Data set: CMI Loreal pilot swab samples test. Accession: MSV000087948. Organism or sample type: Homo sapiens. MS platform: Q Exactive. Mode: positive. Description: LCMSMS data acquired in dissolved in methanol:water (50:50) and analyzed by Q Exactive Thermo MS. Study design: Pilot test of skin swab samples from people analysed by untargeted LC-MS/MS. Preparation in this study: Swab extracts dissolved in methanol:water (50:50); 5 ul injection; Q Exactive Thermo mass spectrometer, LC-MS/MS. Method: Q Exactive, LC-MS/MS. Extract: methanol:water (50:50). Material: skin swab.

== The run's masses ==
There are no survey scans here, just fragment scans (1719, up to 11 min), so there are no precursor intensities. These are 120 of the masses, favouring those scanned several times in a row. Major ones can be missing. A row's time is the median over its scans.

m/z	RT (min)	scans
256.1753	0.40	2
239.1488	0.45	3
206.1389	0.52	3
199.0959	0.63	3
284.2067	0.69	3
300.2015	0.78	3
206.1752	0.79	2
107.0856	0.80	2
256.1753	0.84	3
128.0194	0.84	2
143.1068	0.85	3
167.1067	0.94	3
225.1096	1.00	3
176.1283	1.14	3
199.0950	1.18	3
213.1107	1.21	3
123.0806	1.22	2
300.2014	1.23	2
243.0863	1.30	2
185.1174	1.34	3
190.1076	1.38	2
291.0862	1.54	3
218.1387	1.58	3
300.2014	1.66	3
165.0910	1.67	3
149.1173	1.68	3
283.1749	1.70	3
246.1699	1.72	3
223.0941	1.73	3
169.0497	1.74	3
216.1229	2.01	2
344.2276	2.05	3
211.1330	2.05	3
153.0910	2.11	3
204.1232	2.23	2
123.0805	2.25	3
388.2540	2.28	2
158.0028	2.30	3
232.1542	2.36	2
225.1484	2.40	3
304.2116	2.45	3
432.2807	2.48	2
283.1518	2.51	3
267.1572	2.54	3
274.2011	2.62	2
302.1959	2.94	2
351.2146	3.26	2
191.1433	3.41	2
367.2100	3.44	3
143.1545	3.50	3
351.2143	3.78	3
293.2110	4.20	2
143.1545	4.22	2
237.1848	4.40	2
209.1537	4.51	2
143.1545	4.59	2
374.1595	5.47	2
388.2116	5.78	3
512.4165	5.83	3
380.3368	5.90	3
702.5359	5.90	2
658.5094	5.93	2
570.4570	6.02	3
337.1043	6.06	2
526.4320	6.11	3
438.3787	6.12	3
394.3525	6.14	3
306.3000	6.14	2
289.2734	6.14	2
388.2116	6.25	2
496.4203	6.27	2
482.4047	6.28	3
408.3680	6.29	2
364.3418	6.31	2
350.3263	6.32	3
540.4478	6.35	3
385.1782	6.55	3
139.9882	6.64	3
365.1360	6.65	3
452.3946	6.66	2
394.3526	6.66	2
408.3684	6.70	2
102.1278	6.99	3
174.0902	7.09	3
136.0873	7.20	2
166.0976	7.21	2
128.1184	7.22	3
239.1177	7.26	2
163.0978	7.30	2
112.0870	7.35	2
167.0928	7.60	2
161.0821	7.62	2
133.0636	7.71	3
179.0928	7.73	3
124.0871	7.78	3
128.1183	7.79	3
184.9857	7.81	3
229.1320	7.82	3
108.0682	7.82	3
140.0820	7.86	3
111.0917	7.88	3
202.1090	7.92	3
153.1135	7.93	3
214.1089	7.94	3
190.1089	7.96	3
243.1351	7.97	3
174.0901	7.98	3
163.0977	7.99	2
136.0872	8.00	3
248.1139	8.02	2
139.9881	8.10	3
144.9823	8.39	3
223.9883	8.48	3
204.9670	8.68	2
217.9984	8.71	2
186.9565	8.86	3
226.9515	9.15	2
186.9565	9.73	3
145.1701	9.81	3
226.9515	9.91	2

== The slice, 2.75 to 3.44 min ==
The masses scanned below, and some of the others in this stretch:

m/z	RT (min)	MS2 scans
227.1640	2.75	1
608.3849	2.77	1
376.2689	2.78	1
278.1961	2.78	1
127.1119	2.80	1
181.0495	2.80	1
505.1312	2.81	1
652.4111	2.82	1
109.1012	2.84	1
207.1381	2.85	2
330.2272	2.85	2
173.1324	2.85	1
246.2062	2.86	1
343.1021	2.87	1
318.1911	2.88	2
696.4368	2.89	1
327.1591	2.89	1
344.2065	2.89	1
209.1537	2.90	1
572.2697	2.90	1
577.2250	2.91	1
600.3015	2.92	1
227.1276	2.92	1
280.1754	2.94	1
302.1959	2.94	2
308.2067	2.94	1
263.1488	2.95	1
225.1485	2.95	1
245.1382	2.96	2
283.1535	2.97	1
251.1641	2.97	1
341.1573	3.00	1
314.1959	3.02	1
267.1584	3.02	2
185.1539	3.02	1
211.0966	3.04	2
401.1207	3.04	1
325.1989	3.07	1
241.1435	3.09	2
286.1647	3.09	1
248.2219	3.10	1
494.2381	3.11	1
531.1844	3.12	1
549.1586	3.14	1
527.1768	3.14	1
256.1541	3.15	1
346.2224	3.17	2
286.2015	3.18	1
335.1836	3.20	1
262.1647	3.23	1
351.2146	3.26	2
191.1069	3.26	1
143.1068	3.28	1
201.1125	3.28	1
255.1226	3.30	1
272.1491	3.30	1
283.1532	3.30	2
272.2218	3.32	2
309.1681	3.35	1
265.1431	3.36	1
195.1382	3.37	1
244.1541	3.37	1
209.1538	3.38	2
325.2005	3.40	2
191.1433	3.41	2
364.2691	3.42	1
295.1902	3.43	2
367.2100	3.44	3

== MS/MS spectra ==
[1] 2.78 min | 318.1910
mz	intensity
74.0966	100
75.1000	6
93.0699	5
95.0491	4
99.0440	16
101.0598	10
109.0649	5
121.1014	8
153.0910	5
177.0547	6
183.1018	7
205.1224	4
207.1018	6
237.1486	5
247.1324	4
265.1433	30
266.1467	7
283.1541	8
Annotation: Composition C15H28NO6+; not identified further. Estimated probability 0.98.
Peak formulas, by exact mass: 283.1541: C15H23O5+ loss of H2O + NH3; 265.1433: C15H21O4+ loss of 2 H2O + NH3; 247.1324: C15H19O3+; 237.1486: C14H21O3+; 207.1018: C12H15O3+; 205.1224: C13H17O2+; 183.1018: C10H15O3+; 153.0910: C9H13O2+; 121.1014: C9H13+; 109.0649: C7H9O+; 101.0598: C5H9O2+; 99.0440: C5H7O2+; 95.0491: C6H7O+; 93.0699: C7H9+

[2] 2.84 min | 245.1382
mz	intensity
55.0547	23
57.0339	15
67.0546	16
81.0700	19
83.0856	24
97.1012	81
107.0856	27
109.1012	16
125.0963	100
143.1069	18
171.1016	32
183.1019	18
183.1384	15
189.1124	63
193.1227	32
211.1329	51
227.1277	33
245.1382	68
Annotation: Composition C12H21O5+; not identified further. Estimated probability 1.00.
Peak formulas, by exact mass: 245.1382: C12H21O5+ precursor; 227.1277: C12H19O4+ loss of H2O; 189.1124: C9H17O4+ loss of C3H4O; 183.1384: C11H19O2+ loss of CH2O3; 183.1019: C10H15O3+ loss of C2H6O2; 171.1016: C9H15O3+ loss of C3H6O2; 143.1069: C8H15O2+; 125.0963: C8H13O+; 109.1012: C8H13+; 107.0856: C8H11+; 97.1012: C7H13+; 83.0856: C6H11+; 81.0700: C6H9+; 67.0546: C5H7+; 57.0339: C3H5O+; 55.0547: C4H7+

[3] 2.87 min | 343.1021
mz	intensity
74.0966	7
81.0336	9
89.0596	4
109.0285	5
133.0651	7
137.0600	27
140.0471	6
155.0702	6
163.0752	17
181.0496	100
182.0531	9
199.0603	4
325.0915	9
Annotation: Composition C15H19O9+; not identified further. Estimated probability 1.00.
Peak formulas, by exact mass: 325.0915: C15H17O8+ loss of H2O; 199.0603: C9H11O5+; 181.0496: C9H9O4+; 163.0752: C10H11O2+; 155.0702: C8H11O3+; 137.0600: C8H9O2+; 133.0651: C9H9O+; 109.0285: C6H5O2+; 89.0596: C4H9O2+; 81.0336: C5H5O+

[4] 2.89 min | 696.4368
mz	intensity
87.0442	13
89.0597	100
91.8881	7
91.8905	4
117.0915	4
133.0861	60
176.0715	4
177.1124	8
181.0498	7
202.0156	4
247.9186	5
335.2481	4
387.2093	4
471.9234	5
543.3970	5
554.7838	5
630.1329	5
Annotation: Likely HO-PEG15-OH, OCCOCCOCCOCCOCCOCCOCCOCCOCCOCCOCCOCCOCCOCCOCCO (C30H62O16, [M+NH4]+). Estimated probability 0.86. Class: Organooxygen compounds.
Possible structures for C30H62O16 [M+NH4]+ (probability): 0.86 HO-PEG15-OH, OCCOCCOCCOCCOCCOCCOCCOCCOCCOCCOCCOCCOCCOCCOCCO; 0.14 other
Peak formulas, by exact mass: 181.0498: C9H9O4+; 177.1124: C8H17O4+ (piece *CCOCCOCCOCCO); 176.0715: C10H10NO2+; 133.0861: C6H13O3+ (piece *CCOCCOCCO); 117.0915: C6H13O2+; 89.0597: C4H9O2+ (piece *CCOCCO); 87.0442: C4H7O2+

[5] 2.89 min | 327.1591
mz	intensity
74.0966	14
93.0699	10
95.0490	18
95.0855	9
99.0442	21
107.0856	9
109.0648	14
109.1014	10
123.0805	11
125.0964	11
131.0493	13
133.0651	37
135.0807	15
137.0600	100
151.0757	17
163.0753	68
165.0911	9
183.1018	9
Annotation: Composition C20H23O4+; not identified further. Estimated probability 1.00.
Peak formulas, by exact mass: 183.1018: C10H15O3+; 165.0911: C10H13O2+; 163.0753: C10H11O2+; 151.0757: C9H11O2+; 137.0600: C8H9O2+; 135.0807: C9H11O+; 133.0651: C9H9O+; 131.0493: C9H7O+; 125.0964: C8H13O+; 123.0805: C8H11O+; 109.1014: C8H13+; 109.0648: C7H9O+; 107.0856: C8H11+; 99.0442: C5H7O2+; 95.0855: C7H11+; 95.0490: C6H7O+; 93.0699: C7H9+

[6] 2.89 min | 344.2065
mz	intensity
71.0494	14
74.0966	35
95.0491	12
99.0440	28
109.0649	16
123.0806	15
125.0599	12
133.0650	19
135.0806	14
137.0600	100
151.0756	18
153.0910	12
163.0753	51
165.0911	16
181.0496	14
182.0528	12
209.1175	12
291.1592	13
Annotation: Composition C17H30NO6+; not identified further. Estimated probability 0.98.
Peak formulas, by exact mass: 291.1592: C17H23O4+ loss of 2 H2O + NH3; 209.1175: C12H17O3+; 181.0496: C9H9O4+; 165.0911: C10H13O2+; 163.0753: C10H11O2+; 153.0910: C9H13O2+; 151.0756: C9H11O2+; 137.0600: C8H9O2+; 135.0806: C9H11O+; 133.0650: C9H9O+; 125.0599: C7H9O2+; 123.0806: C8H11O+; 109.0649: C7H9O+; 99.0440: C5H7O2+; 95.0491: C6H7O+; 71.0494: C4H7O+

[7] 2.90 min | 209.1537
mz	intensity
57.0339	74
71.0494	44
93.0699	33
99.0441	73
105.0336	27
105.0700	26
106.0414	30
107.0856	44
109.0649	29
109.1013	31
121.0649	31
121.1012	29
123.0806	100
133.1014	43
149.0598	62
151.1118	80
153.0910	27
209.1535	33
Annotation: Composition C13H21O2+; not identified further. Estimated probability 1.00.
Peak formulas, by exact mass: 209.1535: C13H21O2+ precursor; 153.0910: C9H13O2+ loss of C4H8; 151.1118: C10H15O+ loss of C3H6O; 133.1014: C10H13+ loss of C3H8O2; 123.0806: C8H11O+ loss of C5H10O; 121.1012: C9H13+ loss of C4H8O2; 121.0649: C8H9O+ loss of C5H12O; 109.1013: C8H13+; 109.0649: C7H9O+; 107.0856: C8H11+; 106.0414: C7H6O+•; 105.0700: C8H9+; 105.0336: C7H5O+; 99.0441: C5H7O2+; 93.0699: C7H9+; 71.0494: C4H7O+; 57.0339: C3H5O+

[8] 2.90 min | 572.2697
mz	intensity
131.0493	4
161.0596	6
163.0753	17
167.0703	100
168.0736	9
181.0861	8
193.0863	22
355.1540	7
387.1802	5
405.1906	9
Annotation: [M+NH4]+ of C27H38O12; a weak lead is Ssioriside, COc1cc(CC(CO)C(COC2OCC(O)C(O)C2O)Cc2cc(OC)c(O)c(OC)c2)cc(OC)c1O or something close to it. Estimated probability 0.69. Class: Lignan glycosides.
Peak formulas, by exact mass: 405.1906: C22H29O7+; 193.0863: C11H13O3+; 181.0861: C10H13O3+; 167.0703: C9H11O3+; 163.0753: C10H11O2+; 161.0596: C10H9O2+; 131.0493: C9H7O+

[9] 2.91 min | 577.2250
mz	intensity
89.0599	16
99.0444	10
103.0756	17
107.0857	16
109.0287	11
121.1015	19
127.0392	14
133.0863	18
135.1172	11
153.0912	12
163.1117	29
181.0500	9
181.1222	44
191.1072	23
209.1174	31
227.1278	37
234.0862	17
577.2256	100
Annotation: Elutes with scan 8, and the two masses fit one molecule, C27H38O12, as [M+NH4]+ there and [M+Na]+ here. [M+Na]+ of C27H38O12; a weak lead is Ssioriside, COc1cc(CC(CO)C(COC2OCC(O)C(O)C2O)Cc2cc(OC)c(O)c(OC)c2)cc(OC)c1O or something close to it. This ion alone may not settle the call. Estimated probability 0.63.
Peak formulas, by exact mass: 577.2256: C27H38NaO12+ precursor; 234.0862: C11H15NaO4+•; 227.1278: C12H19O4+; 209.1174: C12H17O3+; 191.1072: C12H15O2+; 181.1222: C11H17O2+; 181.0500: C9H9O4+; 163.1117: C11H15O+; 153.0912: C9H13O2+; 135.1172: C10H15+; 133.0863: C6H13O3+; 127.0392: C6H7O3+; 121.1015: C9H13+; 109.0287: C6H5O2+; 107.0857: C8H11+; 103.0756: C5H11O2+; 99.0444: C5H7O2+; 89.0599: C4H9O2+

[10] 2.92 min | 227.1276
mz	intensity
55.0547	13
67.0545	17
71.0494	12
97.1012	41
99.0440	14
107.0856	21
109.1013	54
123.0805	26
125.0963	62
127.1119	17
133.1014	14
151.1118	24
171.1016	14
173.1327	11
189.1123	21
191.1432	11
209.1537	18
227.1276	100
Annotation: Composition C12H19O4+; not identified further. May be an in-source fragment. Estimated probability 0.99.
Peak formulas, by exact mass: 227.1276: C12H19O4+ precursor; 189.1123: C9H17O4+ loss of C3H2; 171.1016: C9H15O3+ loss of C3H4O; 151.1118: C10H15O+ loss of C2H4O3; 133.1014: C10H13+ loss of C2H6O4; 127.1119: C8H15O+; 125.0963: C8H13O+; 123.0805: C8H11O+; 109.1013: C8H13+; 107.0856: C8H11+; 99.0440: C5H7O2+; 97.1012: C7H13+; 71.0494: C4H7O+; 67.0545: C5H7+; 55.0547: C4H7+

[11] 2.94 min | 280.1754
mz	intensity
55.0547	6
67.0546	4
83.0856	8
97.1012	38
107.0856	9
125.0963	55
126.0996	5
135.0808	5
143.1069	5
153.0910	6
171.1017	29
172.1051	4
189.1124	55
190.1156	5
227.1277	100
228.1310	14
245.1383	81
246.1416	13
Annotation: Likely formula C12H22O6 ([M+NH4]+, ion C12H26NO6+). Estimated probability 1.00.
Peak formulas, by exact mass: 245.1383: C12H21O5+ loss of H2O + NH3; 227.1277: C12H19O4+ loss of 2 H2O + NH3; 189.1124: C9H17O4+ loss of C3H9NO2; 171.1017: C9H15O3+; 153.0910: C9H13O2+; 143.1069: C8H15O2+; 135.0808: C9H11O+; 125.0963: C8H13O+; 107.0856: C8H11+; 97.1012: C7H13+; 83.0856: C6H11+; 67.0546: C5H7+; 55.0547: C4H7+

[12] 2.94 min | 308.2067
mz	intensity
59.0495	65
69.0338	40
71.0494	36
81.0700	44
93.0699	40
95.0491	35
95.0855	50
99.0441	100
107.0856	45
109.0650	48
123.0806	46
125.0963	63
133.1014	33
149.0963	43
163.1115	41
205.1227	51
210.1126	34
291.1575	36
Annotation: Composition C14H30NO6+; not identified further. Estimated probability 0.93.
Peak formulas, by exact mass: 210.1126: C11H16NO3+; 205.1227: C13H17O2+; 163.1115: C11H15O+; 149.0963: C10H13O+; 133.1014: C10H13+; 125.0963: C8H13O+; 123.0806: C8H11O+; 109.0650: C7H9O+; 107.0856: C8H11+; 99.0441: C5H7O2+; 95.0855: C7H11+; 95.0491: C6H7O+; 93.0699: C7H9+; 81.0700: C6H9+; 71.0494: C4H7O+; 69.0338: C4H5O+; 59.0495: C3H7O+

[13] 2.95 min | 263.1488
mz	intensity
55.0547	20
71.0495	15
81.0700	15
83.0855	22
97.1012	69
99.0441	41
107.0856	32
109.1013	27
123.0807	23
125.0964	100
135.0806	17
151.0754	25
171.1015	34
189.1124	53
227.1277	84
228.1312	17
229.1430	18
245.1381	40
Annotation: Comes out with scan 11, and together they fit one molecule, C12H22O6, as [M+NH4]+ there and [M+H]+ here. So this ion is probably C12H23O6+.
Peak formulas, by exact mass: 245.1381: C12H21O5+ loss of H2O; 227.1277: C12H19O4+ loss of 2 H2O; 189.1124: C9H17O4+ loss of C3H6O2; 171.1015: C9H15O3+ loss of C3H8O3; 151.0754: C9H11O2+; 135.0806: C9H11O+; 125.0964: C8H13O+; 123.0807: C8H11O+; 109.1013: C8H13+; 107.0856: C8H11+; 99.0441: C5H7O2+; 97.1012: C7H13+; 83.0855: C6H11+; 81.0700: C6H9+; 71.0495: C4H7O+; 55.0547: C4H7+

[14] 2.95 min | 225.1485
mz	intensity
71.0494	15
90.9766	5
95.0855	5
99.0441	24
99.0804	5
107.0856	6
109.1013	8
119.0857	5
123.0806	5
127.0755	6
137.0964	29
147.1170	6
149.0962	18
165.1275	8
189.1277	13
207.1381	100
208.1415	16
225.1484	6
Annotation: Composition C13H21O3+; not identified further. Estimated probability 1.00.
Peak formulas, by exact mass: 225.1484: C13H21O3+ precursor; 207.1381: C13H19O2+ loss of H2O; 189.1277: C13H17O+ loss of 2 H2O; 165.1275: C11H17O+ loss of C2H4O2; 149.0962: C10H13O+ loss of C3H8O2; 147.1170: C11H15+ loss of C2H6O3; 137.0964: C9H13O+ loss of C4H8O2; 127.0755: C7H11O2+ loss of C6H10O; 123.0806: C8H11O+; 119.0857: C9H11+; 109.1013: C8H13+; 107.0856: C8H11+; 99.0804: C6H11O+; 99.0441: C5H7O2+; 95.0855: C7H11+; 71.0494: C4H7O+

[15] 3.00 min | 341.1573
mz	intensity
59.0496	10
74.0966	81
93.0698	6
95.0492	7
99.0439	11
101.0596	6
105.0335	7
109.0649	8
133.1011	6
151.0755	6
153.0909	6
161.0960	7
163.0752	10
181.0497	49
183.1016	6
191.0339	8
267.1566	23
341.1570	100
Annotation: Losses from the precursor: C2H2O3 to 267.1566. Small ions: 151.0755 C9H11O2+, 133.1011 C10H13+, 109.0649 C7H9O+, 101.0596 C5H9O2+, 99.0439 C5H7O2+, 95.0492 C6H7O+, 93.0698 C7H9+, 74.0966 C4H12N+, 59.0496 C3H7O+.

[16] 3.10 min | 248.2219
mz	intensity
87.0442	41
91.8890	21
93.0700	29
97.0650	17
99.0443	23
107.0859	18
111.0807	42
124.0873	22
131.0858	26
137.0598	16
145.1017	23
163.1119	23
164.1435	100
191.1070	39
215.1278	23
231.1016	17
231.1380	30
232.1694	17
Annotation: Ion formula probably C13H30NO3+. Estimated probability 0.63.
Peak formulas, by exact mass: 164.1435: C11H18N+; 111.0807: C7H11O+; 107.0859: C8H11+; 99.0443: C5H7O2+; 97.0650: C6H9O+; 93.0700: C7H9+; 87.0442: C4H7O2+

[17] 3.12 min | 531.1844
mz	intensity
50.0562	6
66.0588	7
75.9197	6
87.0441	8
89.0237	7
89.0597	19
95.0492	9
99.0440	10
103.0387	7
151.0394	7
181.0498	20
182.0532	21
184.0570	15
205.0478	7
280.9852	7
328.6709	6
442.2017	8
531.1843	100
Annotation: Small ions: 103.0387 C4H7O3+, 99.0440 C5H7O2+, 95.0492 C6H7O+, 89.0597 C4H9O2+, 89.0237 C3H5O3+, 87.0441 C4H7O2+. Possible markers: 89.0597 (polyethylene glycol unit).

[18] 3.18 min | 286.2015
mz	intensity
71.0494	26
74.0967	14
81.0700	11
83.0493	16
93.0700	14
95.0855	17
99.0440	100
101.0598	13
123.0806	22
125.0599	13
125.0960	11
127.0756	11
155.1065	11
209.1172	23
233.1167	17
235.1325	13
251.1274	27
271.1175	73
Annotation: Likely formula C15H24O4 ([M+NH4]+, ion C15H28NO4+). A better scan would help confirm this. Estimated probability 0.85.
Peak formulas, by exact mass: 209.1172: C12H17O3+; 155.1065: C9H15O2+; 127.0756: C7H11O2+; 125.0960: C8H13O+; 125.0599: C7H9O2+; 123.0806: C8H11O+; 101.0598: C5H9O2+; 99.0440: C5H7O2+; 95.0855: C7H11+; 93.0700: C7H9+; 83.0493: C5H7O+; 81.0700: C6H9+; 71.0494: C4H7O+

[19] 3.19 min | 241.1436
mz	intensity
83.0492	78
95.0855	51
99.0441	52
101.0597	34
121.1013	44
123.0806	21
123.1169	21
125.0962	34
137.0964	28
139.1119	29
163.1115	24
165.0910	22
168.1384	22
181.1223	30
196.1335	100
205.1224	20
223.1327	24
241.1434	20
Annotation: Ion formula probably C13H21O4+. Estimated probability 0.87.
Possible structures for C13H20O4 [M+H]+ (probability): 0.04 bis(prop-2-enyl) heptanedioate, C=CCOC(=O)CCCCCC(=O)OCC=C; 0.03 C#CCOC(=O)CCCCCCCCC(=O)O (in silico); 0.03 9-acetyloxynona-2,7-dienyl acetate, CC(=O)OCC=CCCCC=CCOC(C)=O; 0.90 other
Peak formulas, by exact mass: 241.1434: C13H21O4+ precursor; 223.1327: C13H19O3+ loss of H2O; 205.1224: C13H17O2+ loss of 2 H2O; 181.1223: C11H17O2+ loss of C2H4O2; 165.0910: C10H13O2+ loss of C3H8O2; 163.1115: C11H15O+ loss of C2H6O3; 139.1119: C9H15O+; 137.0964: C9H13O+; 125.0962: C8H13O+; 123.1169: C9H15+; 123.0806: C8H11O+; 121.1013: C9H13+; 101.0597: C5H9O2+; 99.0441: C5H7O2+; 95.0855: C7H11+; 83.0492: C5H7O+

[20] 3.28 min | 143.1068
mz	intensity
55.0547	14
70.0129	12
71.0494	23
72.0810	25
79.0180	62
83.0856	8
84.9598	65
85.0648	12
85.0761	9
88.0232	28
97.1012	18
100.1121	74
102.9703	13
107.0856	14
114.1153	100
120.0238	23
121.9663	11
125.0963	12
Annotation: Likely formula C8H14O2 ([M+H]+, ion C8H15O2+). Much of the strong signal is not assigned to this ion.

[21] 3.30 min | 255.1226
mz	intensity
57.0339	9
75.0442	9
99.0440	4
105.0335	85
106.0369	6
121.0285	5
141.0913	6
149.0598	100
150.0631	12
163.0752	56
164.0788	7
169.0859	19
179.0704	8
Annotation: Likely 2-[2-(2-hydroxyethoxy)ethoxy]ethyl benzoate, O=C(OCCOCCOCCO)c1ccccc1 (C13H18O5, [M+H]+). Estimated probability 0.75. Class: Benzene and substituted derivatives.
Possible structures for C13H18O5 [M+H]+ (probability): 0.75 2-[2-(2-hydroxyethoxy)ethoxy]ethyl benzoate, O=C(OCCOCCOCCO)c1ccccc1; 0.25 other
Peak formulas, by exact mass: 179.0704: C10H11O3+ (piece *COCCOC(=O)c1ccccc1); 169.0859: C9H13O3+ loss of C4H6O2; 163.0752: C10H11O2+ loss of C3H8O3; 149.0598: C9H9O2+ (piece *CCOC(=O)c1ccccc1); 141.0913: C8H13O2+; 121.0285: C7H5O2+ (piece *OC(=O)c1ccccc1); 105.0335: C7H5O+ benzoyl; 99.0440: C5H7O2+; 75.0442: C3H7O2+; 57.0339: C3H5O+

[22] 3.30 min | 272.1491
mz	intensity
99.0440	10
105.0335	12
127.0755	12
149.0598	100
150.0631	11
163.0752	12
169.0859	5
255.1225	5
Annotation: Comes out with scan 21, and together they fit one molecule, C13H18O5, as [M+H]+ there and [M+NH4]+ here. Tentatively 2-[2-(2-hydroxyethoxy)ethoxy]ethyl benzoate, O=C(OCCOCCOCCO)c1ccccc1 (C13H18O5, [M+NH4]+). Estimated probability 0.55.
Possible structures for C13H18O5 [M+NH4]+ (probability): 0.55 2-[2-(2-hydroxyethoxy)ethoxy]ethyl benzoate, O=C(OCCOCCOCCO)c1ccccc1; 0.45 other
Peak formulas, by exact mass: 255.1225: C13H19O5+ loss of NH3; 169.0859: C9H13O3+; 163.0752: C10H11O2+; 149.0598: C9H9O2+; 127.0755: C7H11O2+; 105.0335: C7H5O+; 99.0440: C5H7O2+

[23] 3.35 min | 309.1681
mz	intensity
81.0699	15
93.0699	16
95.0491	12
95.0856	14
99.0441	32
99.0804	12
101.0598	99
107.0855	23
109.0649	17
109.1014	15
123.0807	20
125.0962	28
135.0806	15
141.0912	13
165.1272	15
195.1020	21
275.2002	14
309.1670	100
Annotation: Small ions: 165.1272 C11H17O+, 141.0912 C8H13O2+, 135.0806 C9H11O+, 125.0962 C8H13O+, 123.0807 C8H11O+, 109.1014 C8H13+, 109.0649 C7H9O+, 107.0855 C8H11+, 101.0598 C5H9O2+, 99.0804 C6H11O+, 99.0441 C5H7O2+, 95.0856 C7H11+, 95.0491 C6H7O+, 93.0699 C7H9+, 81.0699 C6H9+.

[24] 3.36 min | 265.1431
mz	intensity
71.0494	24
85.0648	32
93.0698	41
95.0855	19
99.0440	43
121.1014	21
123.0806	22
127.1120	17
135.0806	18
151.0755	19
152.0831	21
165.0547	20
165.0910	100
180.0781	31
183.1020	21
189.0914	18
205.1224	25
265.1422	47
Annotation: Composition C15H21O4+; not identified further. Estimated probability 1.00.
Peak formulas, by exact mass: 265.1422: C15H21O4+ precursor; 205.1224: C13H17O2+ loss of C2H4O2; 189.0914: C12H13O2+ loss of C3H8O2; 183.1020: C10H15O3+ loss of C5H6O; 180.0781: C10H12O3+•; 165.0910: C10H13O2+; 165.0547: C9H9O3+; 152.0831: C9H12O2+•; 151.0755: C9H11O2+; 135.0806: C9H11O+; 127.1120: C8H15O+; 123.0806: C8H11O+; 121.1014: C9H13+; 99.0440: C5H7O2+; 95.0855: C7H11+; 93.0698: C7H9+; 85.0648: C5H9O+; 71.0494: C4H7O+

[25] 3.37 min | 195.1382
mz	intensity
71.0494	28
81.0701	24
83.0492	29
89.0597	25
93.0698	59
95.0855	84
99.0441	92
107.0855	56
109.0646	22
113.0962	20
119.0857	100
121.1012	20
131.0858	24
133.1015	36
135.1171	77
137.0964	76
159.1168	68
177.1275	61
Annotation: Composition C12H19O2+; not identified further. Estimated probability 1.00.
Peak formulas, by exact mass: 177.1275: C12H17O+ loss of H2O; 159.1168: C12H15+ loss of 2 H2O; 137.0964: C9H13O+ loss of C3H6O; 135.1171: C10H15+ loss of C2H4O2; 133.1015: C10H13+ loss of C2H6O2; 131.0858: C10H11+; 121.1012: C9H13+ loss of C3H6O2; 119.0857: C9H11+ loss of C3H8O2; 113.0962: C7H13O+ loss of C5H6O; 109.0646: C7H9O+ loss of C5H10O; 107.0855: C8H11+ loss of C4H8O2; 99.0441: C5H7O2+ loss of C7H12; 95.0855: C7H11+; 93.0698: C7H9+; 83.0492: C5H7O+; 81.0701: C6H9+; 71.0494: C4H7O+

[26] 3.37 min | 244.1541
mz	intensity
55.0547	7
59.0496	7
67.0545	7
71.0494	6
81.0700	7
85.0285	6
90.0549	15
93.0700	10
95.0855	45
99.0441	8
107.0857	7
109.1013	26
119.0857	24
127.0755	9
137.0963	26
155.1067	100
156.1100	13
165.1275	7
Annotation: Composition C12H22NO4+; not identified further. Estimated probability 1.00.
Peak formulas, by exact mass: 165.1275: C11H17O+ loss of CH5NO3; 155.1067: C9H15O2+ loss of C3H7NO2; 137.0963: C9H13O+; 127.0755: C7H11O2+; 119.0857: C9H11+; 109.1013: C8H13+; 107.0857: C8H11+; 99.0441: C5H7O2+; 95.0855: C7H11+; 93.0700: C7H9+; 90.0549: C3H8NO2+; 85.0285: C4H5O2+; 81.0700: C6H9+; 71.0494: C4H7O+; 67.0545: C5H7+; 59.0496: C3H7O+; 55.0547: C4H7+

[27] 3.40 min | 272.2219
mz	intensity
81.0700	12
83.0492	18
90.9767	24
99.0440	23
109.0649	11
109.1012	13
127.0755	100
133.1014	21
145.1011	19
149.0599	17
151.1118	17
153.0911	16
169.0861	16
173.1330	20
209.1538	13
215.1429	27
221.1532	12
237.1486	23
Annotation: Likely formula C15H26O3 ([M+NH4]+, ion C15H30NO3+). Estimated probability 0.78.
Peak formulas, by exact mass: 209.1538: C13H21O2+; 173.1330: C13H17+; 145.1011: C11H13+; 133.1014: C10H13+; 127.0755: C7H11O2+; 109.1012: C8H13+; 109.0649: C7H9O+; 99.0440: C5H7O2+; 83.0492: C5H7O+; 81.0700: C6H9+

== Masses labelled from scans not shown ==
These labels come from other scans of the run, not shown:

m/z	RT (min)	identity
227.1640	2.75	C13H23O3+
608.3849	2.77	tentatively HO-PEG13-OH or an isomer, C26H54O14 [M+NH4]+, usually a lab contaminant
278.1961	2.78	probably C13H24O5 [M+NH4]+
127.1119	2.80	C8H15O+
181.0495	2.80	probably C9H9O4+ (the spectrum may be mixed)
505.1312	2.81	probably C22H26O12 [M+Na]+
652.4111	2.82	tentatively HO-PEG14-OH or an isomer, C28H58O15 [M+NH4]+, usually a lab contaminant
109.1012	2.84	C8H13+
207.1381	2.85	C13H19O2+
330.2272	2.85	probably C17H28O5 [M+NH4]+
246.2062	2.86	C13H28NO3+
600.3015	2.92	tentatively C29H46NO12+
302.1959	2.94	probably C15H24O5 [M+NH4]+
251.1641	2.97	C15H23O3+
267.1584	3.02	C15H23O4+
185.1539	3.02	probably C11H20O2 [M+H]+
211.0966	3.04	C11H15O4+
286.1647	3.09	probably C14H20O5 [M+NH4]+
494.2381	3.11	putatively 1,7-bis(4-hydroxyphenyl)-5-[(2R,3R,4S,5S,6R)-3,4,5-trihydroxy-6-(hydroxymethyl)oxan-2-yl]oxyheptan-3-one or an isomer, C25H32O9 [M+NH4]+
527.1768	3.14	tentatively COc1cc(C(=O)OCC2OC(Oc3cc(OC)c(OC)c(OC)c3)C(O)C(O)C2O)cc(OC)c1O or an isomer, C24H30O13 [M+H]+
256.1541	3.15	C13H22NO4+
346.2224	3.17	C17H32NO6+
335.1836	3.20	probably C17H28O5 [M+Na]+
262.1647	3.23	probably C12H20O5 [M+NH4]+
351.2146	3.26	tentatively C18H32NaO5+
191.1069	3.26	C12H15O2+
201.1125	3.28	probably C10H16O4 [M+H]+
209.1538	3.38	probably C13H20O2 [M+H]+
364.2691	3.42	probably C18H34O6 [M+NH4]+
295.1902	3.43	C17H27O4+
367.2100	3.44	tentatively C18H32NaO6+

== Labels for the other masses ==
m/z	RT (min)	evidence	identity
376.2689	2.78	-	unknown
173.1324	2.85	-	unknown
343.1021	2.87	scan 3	C15H19O9+
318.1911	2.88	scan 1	C15H28NO6+
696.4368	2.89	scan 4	likely HO-PEG15-OH, C30H62O16 [M+NH4]+, usually a lab contaminant
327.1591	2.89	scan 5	C20H23O4+
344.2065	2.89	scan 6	C17H30NO6+
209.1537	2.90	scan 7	C13H21O2+
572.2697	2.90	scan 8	tentatively Ssioriside or an isomer, C27H38O12 [M+NH4]+
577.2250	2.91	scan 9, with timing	probably [M+Na]+ of the molecule that gives 572.2697 (tentatively Ssioriside or an isomer)
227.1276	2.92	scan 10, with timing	probably [M+H-2H2O]+ of the molecule that gives 263.1488 (C12H22O6)
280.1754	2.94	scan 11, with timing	probably [M+NH4]+ of the molecule that gives 263.1488 (C12H22O6)
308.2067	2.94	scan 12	C14H30NO6+
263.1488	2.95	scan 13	probably C12H22O6 [M+H]+
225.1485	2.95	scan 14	C13H21O3+
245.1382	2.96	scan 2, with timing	probably [M+H-H2O]+ of the molecule that gives 263.1488 (C12H22O6)
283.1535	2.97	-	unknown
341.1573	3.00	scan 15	unknown
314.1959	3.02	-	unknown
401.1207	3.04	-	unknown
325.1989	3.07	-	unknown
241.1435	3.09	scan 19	tentatively C13H21O4+
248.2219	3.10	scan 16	tentatively C13H30NO3+
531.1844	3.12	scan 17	unknown
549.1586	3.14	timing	probably [M+Na]+ of the molecule that gives 527.1768 (C24H30O13)
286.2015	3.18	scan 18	probably C15H24O4 [M+NH4]+
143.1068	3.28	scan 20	probably C8H14O2 [M+H]+ (the spectrum may be mixed)
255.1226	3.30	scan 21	likely 2-[2-(2-hydroxyethoxy)ethoxy]ethyl benzoate, C13H18O5 [M+H]+, usually a lab contaminant
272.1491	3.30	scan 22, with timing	probably [M+NH4]+ of the molecule that gives 255.1226 (likely 2-[2-(2-hydroxyethoxy)ethoxy]ethyl benzoate), usually a lab contaminant
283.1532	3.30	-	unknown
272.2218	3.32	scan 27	probably C15H26O3 [M+NH4]+
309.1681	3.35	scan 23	unknown
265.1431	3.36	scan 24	C15H21O4+
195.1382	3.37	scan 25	C12H19O2+
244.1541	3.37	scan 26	C12H22NO4+
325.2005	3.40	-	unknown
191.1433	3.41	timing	probably [M+H-H2O]+ of the molecule that gives 209.1538 (C13H20O2)

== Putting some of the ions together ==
- At 2.90 min, 2 masses probably come from one molecule, tentatively Ssioriside or an isomer (C27H38O12): 572.2697 [M+NH4]+ and 577.2250 [M+Na]+.
- At 2.95 min, 4 masses probably come from one molecule, C12H22O6: 263.1488 [M+H]+, 280.1754 [M+NH4]+, 245.1382 [M+H-H2O]+ and 227.1276 [M+H-2H2O]+.
- At 3.14 min, 2 masses probably come from one molecule, tentatively COc1cc(C(=O)OCC2OC(Oc3cc(OC)c(OC)c(OC)c3)C(O)C(O)C2O)cc(OC)c1O or an isomer (C24H30O13): 527.1768 [M+H]+ and 549.1586 [M+Na]+.
- At 3.30 min, 2 masses probably come from one molecule, likely 2-[2-(2-hydroxyethoxy)ethoxy]ethyl benzoate (C13H18O5), usually a lab contaminant: 255.1226 [M+H]+ and 272.1491 [M+NH4]+.
- At 3.38 min, 2 masses probably come from one molecule, C13H20O2: 209.1538 [M+H]+ and 191.1433 [M+H-H2O]+.